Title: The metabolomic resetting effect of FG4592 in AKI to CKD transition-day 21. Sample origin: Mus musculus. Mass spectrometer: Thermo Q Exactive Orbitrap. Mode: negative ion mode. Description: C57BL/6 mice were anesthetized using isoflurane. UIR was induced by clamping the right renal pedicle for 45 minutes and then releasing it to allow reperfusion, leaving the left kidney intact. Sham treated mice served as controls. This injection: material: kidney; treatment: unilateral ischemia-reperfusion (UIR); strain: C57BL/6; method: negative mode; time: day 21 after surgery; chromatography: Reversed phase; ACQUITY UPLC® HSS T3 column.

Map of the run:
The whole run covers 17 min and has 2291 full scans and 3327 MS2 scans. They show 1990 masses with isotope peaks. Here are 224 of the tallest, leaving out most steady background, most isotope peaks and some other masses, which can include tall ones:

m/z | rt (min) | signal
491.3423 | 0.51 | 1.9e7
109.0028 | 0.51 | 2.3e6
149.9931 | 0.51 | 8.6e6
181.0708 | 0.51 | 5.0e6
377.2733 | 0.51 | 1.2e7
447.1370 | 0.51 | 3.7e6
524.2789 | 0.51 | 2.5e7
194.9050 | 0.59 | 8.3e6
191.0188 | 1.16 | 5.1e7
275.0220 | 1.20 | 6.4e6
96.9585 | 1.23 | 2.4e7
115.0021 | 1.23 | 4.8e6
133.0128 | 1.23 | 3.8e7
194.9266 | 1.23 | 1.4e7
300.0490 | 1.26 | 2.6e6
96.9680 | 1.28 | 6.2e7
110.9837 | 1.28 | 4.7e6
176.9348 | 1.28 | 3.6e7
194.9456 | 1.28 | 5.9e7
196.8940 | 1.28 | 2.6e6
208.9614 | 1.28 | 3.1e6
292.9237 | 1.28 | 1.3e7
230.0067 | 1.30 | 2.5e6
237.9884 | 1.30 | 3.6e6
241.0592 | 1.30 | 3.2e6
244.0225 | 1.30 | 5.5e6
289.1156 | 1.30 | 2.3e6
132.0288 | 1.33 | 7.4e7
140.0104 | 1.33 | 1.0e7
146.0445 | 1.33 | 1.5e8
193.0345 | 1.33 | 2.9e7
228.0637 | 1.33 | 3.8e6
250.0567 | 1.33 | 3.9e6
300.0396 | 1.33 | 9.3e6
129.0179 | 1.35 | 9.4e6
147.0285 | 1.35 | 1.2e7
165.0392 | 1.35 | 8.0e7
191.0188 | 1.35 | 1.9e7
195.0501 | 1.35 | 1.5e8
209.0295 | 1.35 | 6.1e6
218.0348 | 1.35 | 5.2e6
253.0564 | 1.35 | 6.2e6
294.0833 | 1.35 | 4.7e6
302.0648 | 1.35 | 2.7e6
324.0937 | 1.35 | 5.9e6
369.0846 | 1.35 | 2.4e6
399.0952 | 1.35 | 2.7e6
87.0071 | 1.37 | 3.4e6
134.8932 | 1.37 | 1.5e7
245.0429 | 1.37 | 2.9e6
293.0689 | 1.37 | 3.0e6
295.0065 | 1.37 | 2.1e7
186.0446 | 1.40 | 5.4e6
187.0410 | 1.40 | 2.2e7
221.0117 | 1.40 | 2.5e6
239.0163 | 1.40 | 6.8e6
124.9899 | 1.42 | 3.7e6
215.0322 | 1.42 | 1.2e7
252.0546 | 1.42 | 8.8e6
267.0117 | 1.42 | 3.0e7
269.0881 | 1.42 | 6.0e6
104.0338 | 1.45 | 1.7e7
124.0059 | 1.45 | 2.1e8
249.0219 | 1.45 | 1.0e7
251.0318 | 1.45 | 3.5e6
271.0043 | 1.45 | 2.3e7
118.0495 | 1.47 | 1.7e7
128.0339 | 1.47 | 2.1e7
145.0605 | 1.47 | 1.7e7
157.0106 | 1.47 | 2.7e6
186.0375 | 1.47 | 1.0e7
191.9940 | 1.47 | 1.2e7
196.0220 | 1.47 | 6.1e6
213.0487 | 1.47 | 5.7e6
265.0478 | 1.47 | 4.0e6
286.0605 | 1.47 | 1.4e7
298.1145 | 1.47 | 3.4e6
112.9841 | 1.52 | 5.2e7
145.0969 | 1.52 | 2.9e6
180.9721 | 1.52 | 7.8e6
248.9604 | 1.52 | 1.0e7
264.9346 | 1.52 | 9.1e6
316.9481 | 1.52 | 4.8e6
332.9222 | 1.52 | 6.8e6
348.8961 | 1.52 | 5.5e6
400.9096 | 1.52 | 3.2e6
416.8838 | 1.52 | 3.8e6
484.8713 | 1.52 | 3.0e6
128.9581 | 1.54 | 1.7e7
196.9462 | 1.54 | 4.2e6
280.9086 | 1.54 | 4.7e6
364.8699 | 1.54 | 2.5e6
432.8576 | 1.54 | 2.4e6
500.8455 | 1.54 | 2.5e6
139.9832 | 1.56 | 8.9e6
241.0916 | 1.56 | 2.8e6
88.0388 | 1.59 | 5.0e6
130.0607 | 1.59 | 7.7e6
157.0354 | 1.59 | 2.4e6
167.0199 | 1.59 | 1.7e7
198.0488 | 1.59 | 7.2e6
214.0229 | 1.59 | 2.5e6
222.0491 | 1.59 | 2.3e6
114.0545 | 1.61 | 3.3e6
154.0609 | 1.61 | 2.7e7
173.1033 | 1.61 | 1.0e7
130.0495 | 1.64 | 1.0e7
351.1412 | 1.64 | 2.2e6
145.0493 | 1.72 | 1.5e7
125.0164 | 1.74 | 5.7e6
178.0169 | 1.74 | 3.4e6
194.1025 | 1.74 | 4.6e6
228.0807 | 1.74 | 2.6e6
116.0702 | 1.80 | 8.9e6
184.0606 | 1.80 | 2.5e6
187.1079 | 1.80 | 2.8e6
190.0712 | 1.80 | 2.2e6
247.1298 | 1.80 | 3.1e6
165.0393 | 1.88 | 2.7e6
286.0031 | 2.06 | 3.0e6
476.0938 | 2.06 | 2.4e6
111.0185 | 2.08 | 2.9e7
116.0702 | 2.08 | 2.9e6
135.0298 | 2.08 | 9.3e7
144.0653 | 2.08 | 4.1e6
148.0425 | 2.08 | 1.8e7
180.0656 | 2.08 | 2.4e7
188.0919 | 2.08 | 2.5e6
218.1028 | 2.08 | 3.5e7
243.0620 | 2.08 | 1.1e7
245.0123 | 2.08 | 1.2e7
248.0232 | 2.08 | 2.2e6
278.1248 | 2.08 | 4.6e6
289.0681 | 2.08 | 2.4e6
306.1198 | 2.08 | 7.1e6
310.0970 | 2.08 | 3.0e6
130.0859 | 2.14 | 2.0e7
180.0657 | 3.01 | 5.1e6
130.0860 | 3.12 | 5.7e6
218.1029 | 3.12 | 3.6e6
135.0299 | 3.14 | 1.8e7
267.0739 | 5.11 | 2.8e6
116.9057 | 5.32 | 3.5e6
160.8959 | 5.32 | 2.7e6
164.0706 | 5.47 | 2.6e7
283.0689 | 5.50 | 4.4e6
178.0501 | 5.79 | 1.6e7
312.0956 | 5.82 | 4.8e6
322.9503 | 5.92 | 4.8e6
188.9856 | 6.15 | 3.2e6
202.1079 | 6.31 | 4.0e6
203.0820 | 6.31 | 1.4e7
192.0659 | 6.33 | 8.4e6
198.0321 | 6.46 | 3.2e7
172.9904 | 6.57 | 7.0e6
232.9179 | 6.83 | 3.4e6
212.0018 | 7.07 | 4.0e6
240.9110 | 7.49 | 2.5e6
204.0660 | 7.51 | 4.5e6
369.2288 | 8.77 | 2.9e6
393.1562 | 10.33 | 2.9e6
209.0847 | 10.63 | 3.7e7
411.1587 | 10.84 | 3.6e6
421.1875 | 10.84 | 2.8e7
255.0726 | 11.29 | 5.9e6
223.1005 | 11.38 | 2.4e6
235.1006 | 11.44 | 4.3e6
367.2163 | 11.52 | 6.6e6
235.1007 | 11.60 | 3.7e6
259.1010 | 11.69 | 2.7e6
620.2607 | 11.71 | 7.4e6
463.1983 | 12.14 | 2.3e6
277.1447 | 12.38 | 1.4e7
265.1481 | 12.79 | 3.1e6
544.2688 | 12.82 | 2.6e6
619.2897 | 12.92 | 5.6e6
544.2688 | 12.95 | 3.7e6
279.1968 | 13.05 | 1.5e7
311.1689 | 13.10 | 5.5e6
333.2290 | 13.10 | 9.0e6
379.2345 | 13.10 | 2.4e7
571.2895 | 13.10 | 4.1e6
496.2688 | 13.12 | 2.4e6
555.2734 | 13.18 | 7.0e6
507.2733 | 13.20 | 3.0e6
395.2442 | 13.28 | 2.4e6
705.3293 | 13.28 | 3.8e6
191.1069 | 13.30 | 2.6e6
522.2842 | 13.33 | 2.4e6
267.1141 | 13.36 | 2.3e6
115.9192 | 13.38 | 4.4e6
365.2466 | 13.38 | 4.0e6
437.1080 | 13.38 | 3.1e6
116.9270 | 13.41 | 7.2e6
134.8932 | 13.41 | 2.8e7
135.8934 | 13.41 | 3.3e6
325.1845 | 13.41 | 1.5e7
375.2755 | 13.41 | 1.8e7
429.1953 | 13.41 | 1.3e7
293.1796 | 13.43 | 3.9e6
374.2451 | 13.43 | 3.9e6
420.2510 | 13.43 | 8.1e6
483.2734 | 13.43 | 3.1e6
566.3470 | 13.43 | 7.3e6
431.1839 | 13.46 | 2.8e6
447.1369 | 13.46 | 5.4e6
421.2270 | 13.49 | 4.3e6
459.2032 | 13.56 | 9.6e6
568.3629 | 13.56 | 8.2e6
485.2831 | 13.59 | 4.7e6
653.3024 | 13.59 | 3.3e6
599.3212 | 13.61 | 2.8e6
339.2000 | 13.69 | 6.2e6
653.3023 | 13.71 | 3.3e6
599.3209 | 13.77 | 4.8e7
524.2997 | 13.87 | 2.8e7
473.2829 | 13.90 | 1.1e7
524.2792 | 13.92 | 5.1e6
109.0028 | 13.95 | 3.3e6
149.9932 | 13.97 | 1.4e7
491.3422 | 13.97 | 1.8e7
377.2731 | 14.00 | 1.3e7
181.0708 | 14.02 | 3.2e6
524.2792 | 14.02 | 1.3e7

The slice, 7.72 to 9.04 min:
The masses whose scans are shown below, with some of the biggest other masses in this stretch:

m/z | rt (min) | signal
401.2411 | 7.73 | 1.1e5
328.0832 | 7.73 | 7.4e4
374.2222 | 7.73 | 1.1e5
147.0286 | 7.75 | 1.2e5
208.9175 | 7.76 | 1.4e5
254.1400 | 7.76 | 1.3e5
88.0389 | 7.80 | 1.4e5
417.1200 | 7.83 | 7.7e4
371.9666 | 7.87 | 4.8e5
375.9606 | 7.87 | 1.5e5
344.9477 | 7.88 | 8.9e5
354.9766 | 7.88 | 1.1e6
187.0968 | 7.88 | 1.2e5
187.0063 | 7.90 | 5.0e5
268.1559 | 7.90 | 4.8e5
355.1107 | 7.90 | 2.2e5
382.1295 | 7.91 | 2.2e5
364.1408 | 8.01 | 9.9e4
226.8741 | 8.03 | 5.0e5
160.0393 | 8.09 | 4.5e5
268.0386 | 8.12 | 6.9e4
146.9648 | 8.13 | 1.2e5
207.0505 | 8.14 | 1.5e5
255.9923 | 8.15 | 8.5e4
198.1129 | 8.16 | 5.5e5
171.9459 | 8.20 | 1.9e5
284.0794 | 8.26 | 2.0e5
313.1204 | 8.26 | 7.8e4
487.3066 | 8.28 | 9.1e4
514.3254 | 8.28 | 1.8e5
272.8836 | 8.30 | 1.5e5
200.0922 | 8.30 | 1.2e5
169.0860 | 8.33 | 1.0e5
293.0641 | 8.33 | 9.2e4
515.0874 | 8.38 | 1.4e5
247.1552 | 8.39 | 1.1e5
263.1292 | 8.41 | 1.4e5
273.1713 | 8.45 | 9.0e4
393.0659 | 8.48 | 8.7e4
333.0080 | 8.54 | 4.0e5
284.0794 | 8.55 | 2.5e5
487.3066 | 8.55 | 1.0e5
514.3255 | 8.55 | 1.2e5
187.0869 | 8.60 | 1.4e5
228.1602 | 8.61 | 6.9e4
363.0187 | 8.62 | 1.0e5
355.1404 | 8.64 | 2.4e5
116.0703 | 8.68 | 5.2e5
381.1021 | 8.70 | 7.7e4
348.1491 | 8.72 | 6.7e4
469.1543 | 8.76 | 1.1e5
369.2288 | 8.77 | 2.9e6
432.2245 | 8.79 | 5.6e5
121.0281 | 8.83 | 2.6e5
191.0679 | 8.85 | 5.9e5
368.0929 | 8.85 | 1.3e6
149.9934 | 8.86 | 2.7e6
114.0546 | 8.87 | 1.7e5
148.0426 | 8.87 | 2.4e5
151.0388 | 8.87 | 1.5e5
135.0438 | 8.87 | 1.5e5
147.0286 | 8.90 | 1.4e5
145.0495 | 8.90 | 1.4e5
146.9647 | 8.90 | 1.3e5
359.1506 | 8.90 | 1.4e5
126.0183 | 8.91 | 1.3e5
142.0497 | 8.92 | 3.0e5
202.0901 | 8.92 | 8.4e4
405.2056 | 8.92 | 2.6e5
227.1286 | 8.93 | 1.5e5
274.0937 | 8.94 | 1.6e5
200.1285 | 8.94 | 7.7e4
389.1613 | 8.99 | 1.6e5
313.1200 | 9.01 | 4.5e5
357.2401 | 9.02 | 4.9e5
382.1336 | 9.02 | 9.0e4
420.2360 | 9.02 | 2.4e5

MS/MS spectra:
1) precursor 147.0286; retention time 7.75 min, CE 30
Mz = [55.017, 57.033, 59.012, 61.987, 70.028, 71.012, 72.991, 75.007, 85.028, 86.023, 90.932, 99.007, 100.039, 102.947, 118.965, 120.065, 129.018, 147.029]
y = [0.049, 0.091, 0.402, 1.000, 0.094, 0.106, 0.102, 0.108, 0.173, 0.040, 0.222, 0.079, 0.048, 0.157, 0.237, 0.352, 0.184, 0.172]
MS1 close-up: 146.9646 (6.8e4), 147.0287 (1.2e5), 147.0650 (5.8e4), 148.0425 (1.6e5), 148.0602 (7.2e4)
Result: Ion formula C5H7O5-; adduct and structure open. Another ion of the same compound would help confirm this. Much of the strong signal is not assigned to this ion. The spectrum may be mixed.

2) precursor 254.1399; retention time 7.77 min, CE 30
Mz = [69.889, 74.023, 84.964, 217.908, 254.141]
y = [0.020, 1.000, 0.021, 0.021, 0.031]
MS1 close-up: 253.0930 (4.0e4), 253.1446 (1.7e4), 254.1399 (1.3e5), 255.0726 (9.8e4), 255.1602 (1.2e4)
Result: By mass alone: 74.023 C2H4NO2-. Commonly read as 74.023 (glycinate), though other structures fit. Formula candidates: C13H20NO4-, score 0.54. If right, neutral C13H21NO4, [M-H]-. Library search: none.

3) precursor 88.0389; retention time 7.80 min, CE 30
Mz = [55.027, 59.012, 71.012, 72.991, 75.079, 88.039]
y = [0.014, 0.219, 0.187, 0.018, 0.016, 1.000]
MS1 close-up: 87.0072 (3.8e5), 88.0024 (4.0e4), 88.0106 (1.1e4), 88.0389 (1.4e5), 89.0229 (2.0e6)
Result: Mass differences fit NH3 to 71.012. Formula candidates: C3H6NO2-, score 0.74. If right, neutral C3H7NO2, [M-H]-. Assuming C3H6NO2-: assigned product ions: 71.012 C3H3O2-, 59.012 C2H3O2-. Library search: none.

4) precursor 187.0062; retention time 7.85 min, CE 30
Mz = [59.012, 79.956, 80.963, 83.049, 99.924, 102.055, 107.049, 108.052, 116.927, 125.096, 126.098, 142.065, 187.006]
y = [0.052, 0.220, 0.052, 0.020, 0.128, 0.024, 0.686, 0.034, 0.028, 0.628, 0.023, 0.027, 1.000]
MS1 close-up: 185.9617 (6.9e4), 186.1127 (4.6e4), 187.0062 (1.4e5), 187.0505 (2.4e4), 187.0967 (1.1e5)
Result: Likely formula C7H8O4S ([M-H]-, ion C7H7O4S-). Likely class: Organic sulfuric acids and derivatives.
Chance of each structure for C7H8O4S [M-H]-:
o-cresol sulfate, Cc1ccccc1OS(=O)(=O)O, p=0.10
p-Cresol sulfate, Cc1ccc(OS(=O)(=O)O)cc1, p=0.09
(3-methylphenyl) hydrogen sulfate, Cc1cccc(OS(=O)(=O)O)c1, p=0.04
other, p=0.77
Peak assignments:
59.012 = C2H3O2- loss of C5H4O2S
80.963 = HO3S- loss of C7H6O
107.049 = C7H7O- loss of SO3
187.006 = C7H7O4S- precursor

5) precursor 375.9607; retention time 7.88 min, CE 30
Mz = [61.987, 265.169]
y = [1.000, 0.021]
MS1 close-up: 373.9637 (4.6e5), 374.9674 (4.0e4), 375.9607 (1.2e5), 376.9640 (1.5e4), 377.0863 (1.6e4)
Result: Likely inorganic or metal-containing ion.

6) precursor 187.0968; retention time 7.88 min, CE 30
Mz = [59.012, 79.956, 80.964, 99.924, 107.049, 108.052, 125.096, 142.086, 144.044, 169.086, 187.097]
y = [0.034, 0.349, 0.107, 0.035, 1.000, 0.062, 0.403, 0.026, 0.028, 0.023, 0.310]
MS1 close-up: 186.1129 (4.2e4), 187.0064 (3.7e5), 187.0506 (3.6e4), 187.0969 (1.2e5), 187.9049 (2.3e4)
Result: Likely formula C9H16O4 ([M-H]-, ion C9H15O4-).
Chance of each structure for C9H16O4 [M-H]-:
3,4-dimethylheptanedioic acid, CC(CCC(=O)O)C(C)CC(=O)O, p=0.09
Azelaic acid, O=C(O)CCCCCCCC(=O)O, p=0.05
other, p=0.86
Peak assignments:
107.049 = C7H7O-
125.096 = C8H13O- loss of CH2O3
187.097 = C9H15O4- precursor

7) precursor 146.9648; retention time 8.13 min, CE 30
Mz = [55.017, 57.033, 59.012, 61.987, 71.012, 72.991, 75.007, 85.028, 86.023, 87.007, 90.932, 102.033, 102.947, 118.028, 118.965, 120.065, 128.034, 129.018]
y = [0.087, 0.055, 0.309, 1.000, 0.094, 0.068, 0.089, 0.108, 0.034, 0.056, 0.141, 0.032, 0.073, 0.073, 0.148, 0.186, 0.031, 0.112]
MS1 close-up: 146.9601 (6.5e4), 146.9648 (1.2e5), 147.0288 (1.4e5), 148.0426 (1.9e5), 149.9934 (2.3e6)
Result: No confident formula. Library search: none. The spectrum may be mixed.

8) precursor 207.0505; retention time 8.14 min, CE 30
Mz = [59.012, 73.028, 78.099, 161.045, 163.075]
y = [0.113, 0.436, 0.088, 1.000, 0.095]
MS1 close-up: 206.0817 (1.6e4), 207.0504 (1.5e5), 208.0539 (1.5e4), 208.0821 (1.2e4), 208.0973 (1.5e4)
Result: Tentative composition C7H11O7-.
Peak assignments:
59.012 = C2H3O2- loss of C5H8O5
73.028 = C3H5O2- loss of C4H6O5
161.045 = C6H9O5- loss of CH2O2

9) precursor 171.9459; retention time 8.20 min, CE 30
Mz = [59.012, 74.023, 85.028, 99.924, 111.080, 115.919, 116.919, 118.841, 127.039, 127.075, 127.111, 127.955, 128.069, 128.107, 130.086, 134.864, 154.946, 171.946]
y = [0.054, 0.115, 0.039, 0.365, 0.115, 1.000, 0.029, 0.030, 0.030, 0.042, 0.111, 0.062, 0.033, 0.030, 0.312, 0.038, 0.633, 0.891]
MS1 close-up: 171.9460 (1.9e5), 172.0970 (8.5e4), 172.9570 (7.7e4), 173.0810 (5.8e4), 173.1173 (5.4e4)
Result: No confident formula. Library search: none.

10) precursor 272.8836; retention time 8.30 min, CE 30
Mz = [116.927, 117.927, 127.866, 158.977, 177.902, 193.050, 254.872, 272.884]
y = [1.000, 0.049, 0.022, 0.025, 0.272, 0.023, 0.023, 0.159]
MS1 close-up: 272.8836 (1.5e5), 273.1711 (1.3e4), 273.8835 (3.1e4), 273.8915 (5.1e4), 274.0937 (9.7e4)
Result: Likely inorganic or metal-containing ion.

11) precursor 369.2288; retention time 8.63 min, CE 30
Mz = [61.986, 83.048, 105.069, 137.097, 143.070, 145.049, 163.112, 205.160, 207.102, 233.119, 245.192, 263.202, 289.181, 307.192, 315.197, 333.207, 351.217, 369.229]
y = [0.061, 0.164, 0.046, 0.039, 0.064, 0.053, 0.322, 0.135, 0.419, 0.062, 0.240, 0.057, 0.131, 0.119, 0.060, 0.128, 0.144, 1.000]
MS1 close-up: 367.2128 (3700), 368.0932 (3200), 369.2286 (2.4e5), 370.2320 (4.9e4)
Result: C20H34O6, seen as [M-H]-. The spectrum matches 6-keto-PGF1a, CCCCCC(O)C=CC1C(O)CC(O)C1CC(=O)CCCCC(=O)O (MSI level 2). Class: Lipids and lipid-like molecules > Fatty Acyls.
Peak assignments:
83.048 = C5H7O-
105.069 = C8H9-
137.097 = C9H13O-
143.070 = C7H11O3- (piece *CC(=O)CCCCC(=O)O)
163.112 = C11H15O-
205.160 = C14H21O- loss of C6H12O5
207.102 = C12H15O3- loss of C8H18O3
333.207 = C20H29O4- loss of 2 H2O
351.217 = C20H31O5- loss of H2O

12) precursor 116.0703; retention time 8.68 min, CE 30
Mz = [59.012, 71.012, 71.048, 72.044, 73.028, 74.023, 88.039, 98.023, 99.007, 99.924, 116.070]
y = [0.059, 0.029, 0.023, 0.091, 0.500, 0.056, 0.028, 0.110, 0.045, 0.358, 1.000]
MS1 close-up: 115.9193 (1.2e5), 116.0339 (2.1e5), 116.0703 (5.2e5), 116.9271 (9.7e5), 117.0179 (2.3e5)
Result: Likely formula C5H11NO2 ([M-H]-, ion C5H10NO2-).
Peak assignments:
59.012 = C2H3O2- loss of C3H7N
71.012 = C3H3O2- loss of C2H7N
71.048 = C4H7O- loss of CH3NO
72.044 = C3H6NO- loss of C2H4O
73.028 = C3H5O2- loss of C2H5N
74.023 = C2H4NO2- loss of C3H6
88.039 = C3H6NO2- loss of C2H4
116.070 = C5H10NO2- precursor

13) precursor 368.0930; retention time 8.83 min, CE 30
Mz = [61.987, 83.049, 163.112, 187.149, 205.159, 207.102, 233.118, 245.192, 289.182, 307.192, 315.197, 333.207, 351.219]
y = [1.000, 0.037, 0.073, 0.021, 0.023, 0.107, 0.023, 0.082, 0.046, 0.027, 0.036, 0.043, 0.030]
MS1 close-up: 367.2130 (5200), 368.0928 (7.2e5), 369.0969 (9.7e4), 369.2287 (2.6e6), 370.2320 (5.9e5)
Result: Formula candidates: C20H18NO4S-, score 0.09. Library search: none.

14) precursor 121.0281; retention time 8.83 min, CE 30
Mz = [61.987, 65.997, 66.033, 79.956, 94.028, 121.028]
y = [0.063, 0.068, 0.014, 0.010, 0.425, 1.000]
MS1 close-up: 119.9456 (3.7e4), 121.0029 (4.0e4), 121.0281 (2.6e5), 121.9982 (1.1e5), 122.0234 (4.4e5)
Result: Tentative composition C7H5O2-.

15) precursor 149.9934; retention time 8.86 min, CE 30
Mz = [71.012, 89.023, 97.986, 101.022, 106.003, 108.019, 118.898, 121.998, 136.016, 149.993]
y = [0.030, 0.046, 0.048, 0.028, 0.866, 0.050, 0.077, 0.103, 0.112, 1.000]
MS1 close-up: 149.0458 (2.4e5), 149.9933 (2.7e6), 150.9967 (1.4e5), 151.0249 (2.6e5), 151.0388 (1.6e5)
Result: Likely formula C5HN3O3 ([M-H]-, ion C5N3O3-).
Chance of each structure for C5HN3O3 [M-H]-:
[1,3]oxazolo[5,4-d]pyrimidine-2,5-dione, O=C1N=CC2=NC(=O)OC2=N1, p=0.06
[1,2]oxazolo[3,4-d]pyridazine-3,7-dione, O=C1N=NC=C2C(=O)ON=C12, p=0.05
other, p=0.89
Peak assignments:
106.003 = C4N3O- loss of CO2
121.998 = C4N3O2- loss of CO
149.993 = C5N3O3- precursor

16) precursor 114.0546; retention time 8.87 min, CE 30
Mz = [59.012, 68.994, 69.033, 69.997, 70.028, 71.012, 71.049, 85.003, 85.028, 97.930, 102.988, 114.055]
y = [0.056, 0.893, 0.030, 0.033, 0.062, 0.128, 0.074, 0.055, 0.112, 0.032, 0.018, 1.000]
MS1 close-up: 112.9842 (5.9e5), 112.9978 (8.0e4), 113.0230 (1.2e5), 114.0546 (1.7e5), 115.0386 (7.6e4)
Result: Likely formula C5H9NO2 ([M-H]-, ion C5H8NO2-).

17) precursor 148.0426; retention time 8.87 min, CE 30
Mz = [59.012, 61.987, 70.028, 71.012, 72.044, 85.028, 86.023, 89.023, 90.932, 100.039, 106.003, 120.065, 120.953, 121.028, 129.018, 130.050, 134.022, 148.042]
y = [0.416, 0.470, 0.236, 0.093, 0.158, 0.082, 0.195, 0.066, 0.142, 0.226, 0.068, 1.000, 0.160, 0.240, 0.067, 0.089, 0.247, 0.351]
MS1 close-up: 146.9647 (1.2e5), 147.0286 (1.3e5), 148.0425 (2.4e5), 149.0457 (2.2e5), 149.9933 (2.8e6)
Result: Mass differences fit CH4S to 100.039. By mass alone: 86.023 C3H4NO2-, 72.044 C3H6NO-, 71.012 C3H3O2-, 70.028 C3H4NO-, 59.012 C2H3O2-. No confident formula. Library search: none.

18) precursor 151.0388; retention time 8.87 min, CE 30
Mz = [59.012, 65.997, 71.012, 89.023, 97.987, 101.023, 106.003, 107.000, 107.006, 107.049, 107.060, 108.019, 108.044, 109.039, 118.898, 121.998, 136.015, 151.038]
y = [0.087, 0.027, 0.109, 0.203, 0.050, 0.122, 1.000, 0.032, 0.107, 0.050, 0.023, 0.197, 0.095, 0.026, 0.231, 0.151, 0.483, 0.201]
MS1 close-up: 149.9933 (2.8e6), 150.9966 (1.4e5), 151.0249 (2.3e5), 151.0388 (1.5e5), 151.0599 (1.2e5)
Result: By mass alone: 71.012 C3H3O2-, 59.012 C2H3O2-. No confident formula. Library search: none. The spectrum may be mixed.

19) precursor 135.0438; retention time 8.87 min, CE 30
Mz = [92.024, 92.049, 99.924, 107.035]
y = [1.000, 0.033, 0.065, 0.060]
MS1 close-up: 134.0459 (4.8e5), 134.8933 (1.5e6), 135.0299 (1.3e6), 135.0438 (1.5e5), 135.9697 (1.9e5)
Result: Likely formula C8H8O2 ([M-H]-, ion C8H7O2-). The spectrum may be mixed.

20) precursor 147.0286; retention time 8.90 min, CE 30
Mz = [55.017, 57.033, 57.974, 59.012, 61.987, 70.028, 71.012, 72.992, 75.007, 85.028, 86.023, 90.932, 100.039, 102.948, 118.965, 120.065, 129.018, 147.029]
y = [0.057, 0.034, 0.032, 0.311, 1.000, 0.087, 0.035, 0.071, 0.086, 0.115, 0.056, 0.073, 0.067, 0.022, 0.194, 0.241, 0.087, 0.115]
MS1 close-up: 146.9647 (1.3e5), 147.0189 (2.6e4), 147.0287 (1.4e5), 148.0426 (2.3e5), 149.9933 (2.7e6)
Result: Tentative composition C5H7O5-. Another ion of the same compound would help confirm this. Much of the strong signal is not assigned to this ion. The spectrum may be mixed.

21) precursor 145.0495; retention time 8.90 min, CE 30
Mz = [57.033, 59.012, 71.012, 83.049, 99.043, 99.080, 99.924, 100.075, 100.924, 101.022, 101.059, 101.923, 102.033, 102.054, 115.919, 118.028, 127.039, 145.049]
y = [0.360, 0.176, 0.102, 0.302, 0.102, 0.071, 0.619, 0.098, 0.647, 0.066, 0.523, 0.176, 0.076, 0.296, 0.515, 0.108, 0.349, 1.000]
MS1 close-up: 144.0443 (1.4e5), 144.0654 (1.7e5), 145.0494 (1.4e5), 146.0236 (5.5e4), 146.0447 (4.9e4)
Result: Ion formula C6H9O4-; adduct and structure open. This scan alone may not settle the call.

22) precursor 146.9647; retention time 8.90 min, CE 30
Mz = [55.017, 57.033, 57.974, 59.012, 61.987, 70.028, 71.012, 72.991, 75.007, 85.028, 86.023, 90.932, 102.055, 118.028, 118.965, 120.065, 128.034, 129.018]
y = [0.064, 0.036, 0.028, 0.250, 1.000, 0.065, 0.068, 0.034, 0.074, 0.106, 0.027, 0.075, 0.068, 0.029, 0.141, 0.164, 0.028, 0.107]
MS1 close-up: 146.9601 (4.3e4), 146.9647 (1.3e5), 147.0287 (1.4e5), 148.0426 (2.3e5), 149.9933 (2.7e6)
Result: No confident formula. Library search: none. The spectrum may be mixed.

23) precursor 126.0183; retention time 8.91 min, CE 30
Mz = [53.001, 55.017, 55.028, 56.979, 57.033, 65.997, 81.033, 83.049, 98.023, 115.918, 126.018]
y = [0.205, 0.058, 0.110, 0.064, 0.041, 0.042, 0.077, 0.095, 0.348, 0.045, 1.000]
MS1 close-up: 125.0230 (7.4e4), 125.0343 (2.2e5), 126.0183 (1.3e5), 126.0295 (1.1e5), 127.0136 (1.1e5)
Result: Ion formula C5H4NO3-; adduct and structure open.
Peak assignments:
53.001 = C3HO- loss of C2H3NO2
55.017 = C3H3O- loss of C2HNO2
65.997 = C3NO- loss of C2H4O2
98.023 = C4H4NO2- loss of CO
126.018 = C5H4NO3- precursor

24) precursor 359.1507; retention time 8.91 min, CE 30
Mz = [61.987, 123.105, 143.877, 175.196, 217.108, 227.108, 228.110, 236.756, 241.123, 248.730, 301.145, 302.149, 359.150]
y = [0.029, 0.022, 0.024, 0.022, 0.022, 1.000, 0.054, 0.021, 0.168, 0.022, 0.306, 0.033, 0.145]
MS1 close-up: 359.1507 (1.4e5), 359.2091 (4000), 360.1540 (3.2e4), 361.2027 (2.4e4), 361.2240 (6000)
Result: Mass differences fit C5H8O4 to 227.108. Formula candidates: C18H20FN4O3-, score 0.36. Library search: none.

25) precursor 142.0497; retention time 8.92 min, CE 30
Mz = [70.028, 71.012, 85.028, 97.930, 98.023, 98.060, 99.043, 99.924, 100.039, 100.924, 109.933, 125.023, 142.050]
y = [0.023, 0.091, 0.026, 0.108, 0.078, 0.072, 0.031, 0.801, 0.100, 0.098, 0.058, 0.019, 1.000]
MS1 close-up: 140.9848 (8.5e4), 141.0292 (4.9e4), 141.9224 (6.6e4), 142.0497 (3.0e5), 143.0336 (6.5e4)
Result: Tentative composition C6H8NO3-.

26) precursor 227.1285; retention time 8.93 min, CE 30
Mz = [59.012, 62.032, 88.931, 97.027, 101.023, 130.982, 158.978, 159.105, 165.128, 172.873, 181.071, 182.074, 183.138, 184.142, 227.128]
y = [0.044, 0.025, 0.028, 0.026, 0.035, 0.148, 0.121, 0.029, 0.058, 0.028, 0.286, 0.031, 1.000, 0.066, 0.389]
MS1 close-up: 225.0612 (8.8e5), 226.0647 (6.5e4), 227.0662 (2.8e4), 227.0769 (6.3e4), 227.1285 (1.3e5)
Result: Likely formula C12H20O4 ([M-H]-, ion C12H19O4-). This scan alone may not settle the call. The spectrum may be mixed.
Peak assignments:
59.012 = C2H3O2- loss of C10H16O2
165.128 = C11H17O- loss of CH2O3
183.138 = C11H19O2- loss of CO2
227.128 = C12H19O4- precursor

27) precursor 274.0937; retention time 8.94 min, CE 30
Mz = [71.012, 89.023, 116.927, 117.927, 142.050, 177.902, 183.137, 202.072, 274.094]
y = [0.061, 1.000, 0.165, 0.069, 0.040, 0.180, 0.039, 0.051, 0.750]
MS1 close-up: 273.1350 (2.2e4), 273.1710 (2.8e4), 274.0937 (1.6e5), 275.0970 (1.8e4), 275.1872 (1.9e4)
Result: Tentatively CC(O)=NC1C2OCC(O2)C(O)C1OC(C)C(=O)O (C11H17NO7, [M-H]-). This scan alone may not settle the call.
Chance of each structure for C11H17NO7 [M-H]-:
CC(O)=NC1C2OCC(O2)C(O)C1OC(C)C(=O)O, p=0.57
CC(=O)NC1C2COC(O2)C(O)C1OC(C)C(=O)O, p=0.05
other, p=0.38
Peak assignments:
71.012 = C3H3O2-
89.023 = C3H5O3- loss of C8H11NO4
142.050 = C6H8NO3- loss of C5H8O4
202.072 = C8H12NO5- loss of C3H4O2
274.094 = C11H16NO7- precursor

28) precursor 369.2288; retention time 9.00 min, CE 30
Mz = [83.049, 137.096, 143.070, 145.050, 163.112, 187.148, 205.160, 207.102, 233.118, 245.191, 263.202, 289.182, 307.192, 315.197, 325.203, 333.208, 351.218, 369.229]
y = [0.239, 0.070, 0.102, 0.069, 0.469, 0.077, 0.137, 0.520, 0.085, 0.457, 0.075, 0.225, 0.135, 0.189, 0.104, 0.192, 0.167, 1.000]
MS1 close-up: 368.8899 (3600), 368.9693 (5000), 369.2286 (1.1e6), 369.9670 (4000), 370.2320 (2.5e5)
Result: Level 2: 6-keto-PGF1a | C20H34O6 | [M-H]- | CCCCCC(O)C=CC1C(O)CC(O)C1CC(=O)CCCCC(=O)O. (Fatty Acyls).
Peak assignments:
83.049 = C5H7O-
137.096 = C9H13O-
143.070 = C7H11O3- (piece *CC(=O)CCCCC(=O)O)
163.112 = C11H15O-
187.148 = C14H19- loss of C6H14O6
205.160 = C14H21O- loss of C6H12O5
207.102 = C12H15O3- loss of C8H18O3
245.191 = C17H25O- loss of C3H8O5
351.218 = C20H31O5- loss of H2O
369.229 = C20H33O6- precursor

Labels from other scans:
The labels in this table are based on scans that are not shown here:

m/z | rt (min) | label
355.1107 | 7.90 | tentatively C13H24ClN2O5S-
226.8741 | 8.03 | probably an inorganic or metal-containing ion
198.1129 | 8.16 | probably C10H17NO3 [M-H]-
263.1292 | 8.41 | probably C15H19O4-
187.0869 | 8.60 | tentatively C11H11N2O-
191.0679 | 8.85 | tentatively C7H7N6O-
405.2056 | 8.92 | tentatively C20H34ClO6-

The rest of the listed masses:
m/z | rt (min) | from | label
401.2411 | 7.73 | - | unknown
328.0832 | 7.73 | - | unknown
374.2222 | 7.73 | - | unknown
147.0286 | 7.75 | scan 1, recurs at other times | probably C5H7O5- (the spectrum may be mixed) (perhaps background, or a peak's tail)
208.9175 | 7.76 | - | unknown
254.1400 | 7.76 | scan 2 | unknown
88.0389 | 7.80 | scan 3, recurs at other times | unknown (perhaps background, or a peak's tail)
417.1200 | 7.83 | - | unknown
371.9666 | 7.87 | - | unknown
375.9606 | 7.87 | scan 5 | probably an inorganic or metal-containing ion
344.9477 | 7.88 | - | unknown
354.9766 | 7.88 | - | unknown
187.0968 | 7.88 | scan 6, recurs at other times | probably C9H16O4 [M-H]- (perhaps background, or a peak's tail)
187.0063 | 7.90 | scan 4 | probably C7H8O4S [M-H]-
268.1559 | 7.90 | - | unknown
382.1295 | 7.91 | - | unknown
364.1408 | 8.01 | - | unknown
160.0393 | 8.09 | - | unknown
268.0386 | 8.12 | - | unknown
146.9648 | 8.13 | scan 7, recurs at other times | unknown (perhaps background, or a peak's tail)
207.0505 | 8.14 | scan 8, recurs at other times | tentatively C7H11O7- (perhaps background, or a peak's tail)
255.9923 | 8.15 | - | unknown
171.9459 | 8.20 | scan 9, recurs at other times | unknown (perhaps background, or a peak's tail)
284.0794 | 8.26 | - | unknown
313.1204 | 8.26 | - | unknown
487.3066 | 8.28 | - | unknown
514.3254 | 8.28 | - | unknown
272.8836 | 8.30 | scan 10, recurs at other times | probably an inorganic or metal-containing ion (perhaps background, or a peak's tail)
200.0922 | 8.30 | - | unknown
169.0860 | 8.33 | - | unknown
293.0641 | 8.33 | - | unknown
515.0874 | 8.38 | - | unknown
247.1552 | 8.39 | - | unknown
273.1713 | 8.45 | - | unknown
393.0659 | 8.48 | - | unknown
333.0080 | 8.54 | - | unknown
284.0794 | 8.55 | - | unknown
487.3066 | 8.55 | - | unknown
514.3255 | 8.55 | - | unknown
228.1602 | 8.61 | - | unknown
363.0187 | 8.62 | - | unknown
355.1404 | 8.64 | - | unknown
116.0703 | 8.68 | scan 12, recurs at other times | probably C5H11NO2 [M-H]- (perhaps background, or a peak's tail)
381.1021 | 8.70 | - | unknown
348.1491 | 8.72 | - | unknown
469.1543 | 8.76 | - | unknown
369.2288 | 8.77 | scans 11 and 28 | putatively 6-keto-PGF1a, C20H34O6 [M-H]-
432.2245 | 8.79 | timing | probably [M+NO3]- of the molecule that gives 369.2288 (putatively 6-keto-PGF1a)
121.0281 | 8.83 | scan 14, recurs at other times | tentatively C7H5O2- (perhaps background, or a peak's tail)
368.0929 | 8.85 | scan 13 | unknown
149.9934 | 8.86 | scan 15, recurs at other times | probably C5HN3O3 [M-H]- (perhaps background, or a peak's tail)
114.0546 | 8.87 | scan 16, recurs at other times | probably C5H9NO2 [M-H]- (perhaps background, or a peak's tail)
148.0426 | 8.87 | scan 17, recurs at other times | unknown (perhaps background, or a peak's tail)
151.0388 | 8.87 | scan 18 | unknown
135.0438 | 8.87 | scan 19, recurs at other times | probably C8H8O2 [M-H]- (the spectrum may be mixed) (perhaps background, or a peak's tail)
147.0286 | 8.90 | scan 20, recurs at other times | tentatively C5H7O5- (the spectrum may be mixed) (perhaps background, or a peak's tail)
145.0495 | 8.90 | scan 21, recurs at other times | probably C6H9O4- (perhaps background, or a peak's tail)
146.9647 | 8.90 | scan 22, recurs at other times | unknown (perhaps background, or a peak's tail)
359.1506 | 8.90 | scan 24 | unknown
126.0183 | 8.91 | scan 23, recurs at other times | C5H4NO3- (perhaps background, or a peak's tail)
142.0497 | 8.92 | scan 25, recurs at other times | tentatively C6H8NO3- (perhaps background, or a peak's tail)
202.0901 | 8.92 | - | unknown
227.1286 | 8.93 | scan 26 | probably C12H20O4 [M-H]- (the spectrum may be mixed)
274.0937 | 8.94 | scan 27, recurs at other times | tentatively CC(O)=NC1C2OCC(O2)C(O)C1OC(C)C(=O)O, C11H17NO7 [M-H]- (perhaps background, or a peak's tail)
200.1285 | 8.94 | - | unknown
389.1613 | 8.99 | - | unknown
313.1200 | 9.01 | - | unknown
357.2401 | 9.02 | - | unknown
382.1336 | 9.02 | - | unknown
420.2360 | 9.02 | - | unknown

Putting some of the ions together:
- At 8.77 min, 2 masses probably come from one molecule, putatively 6-keto-PGF1a (C20H34O6): 369.2288 [M-H]- and 432.2245 [M+NO3]-.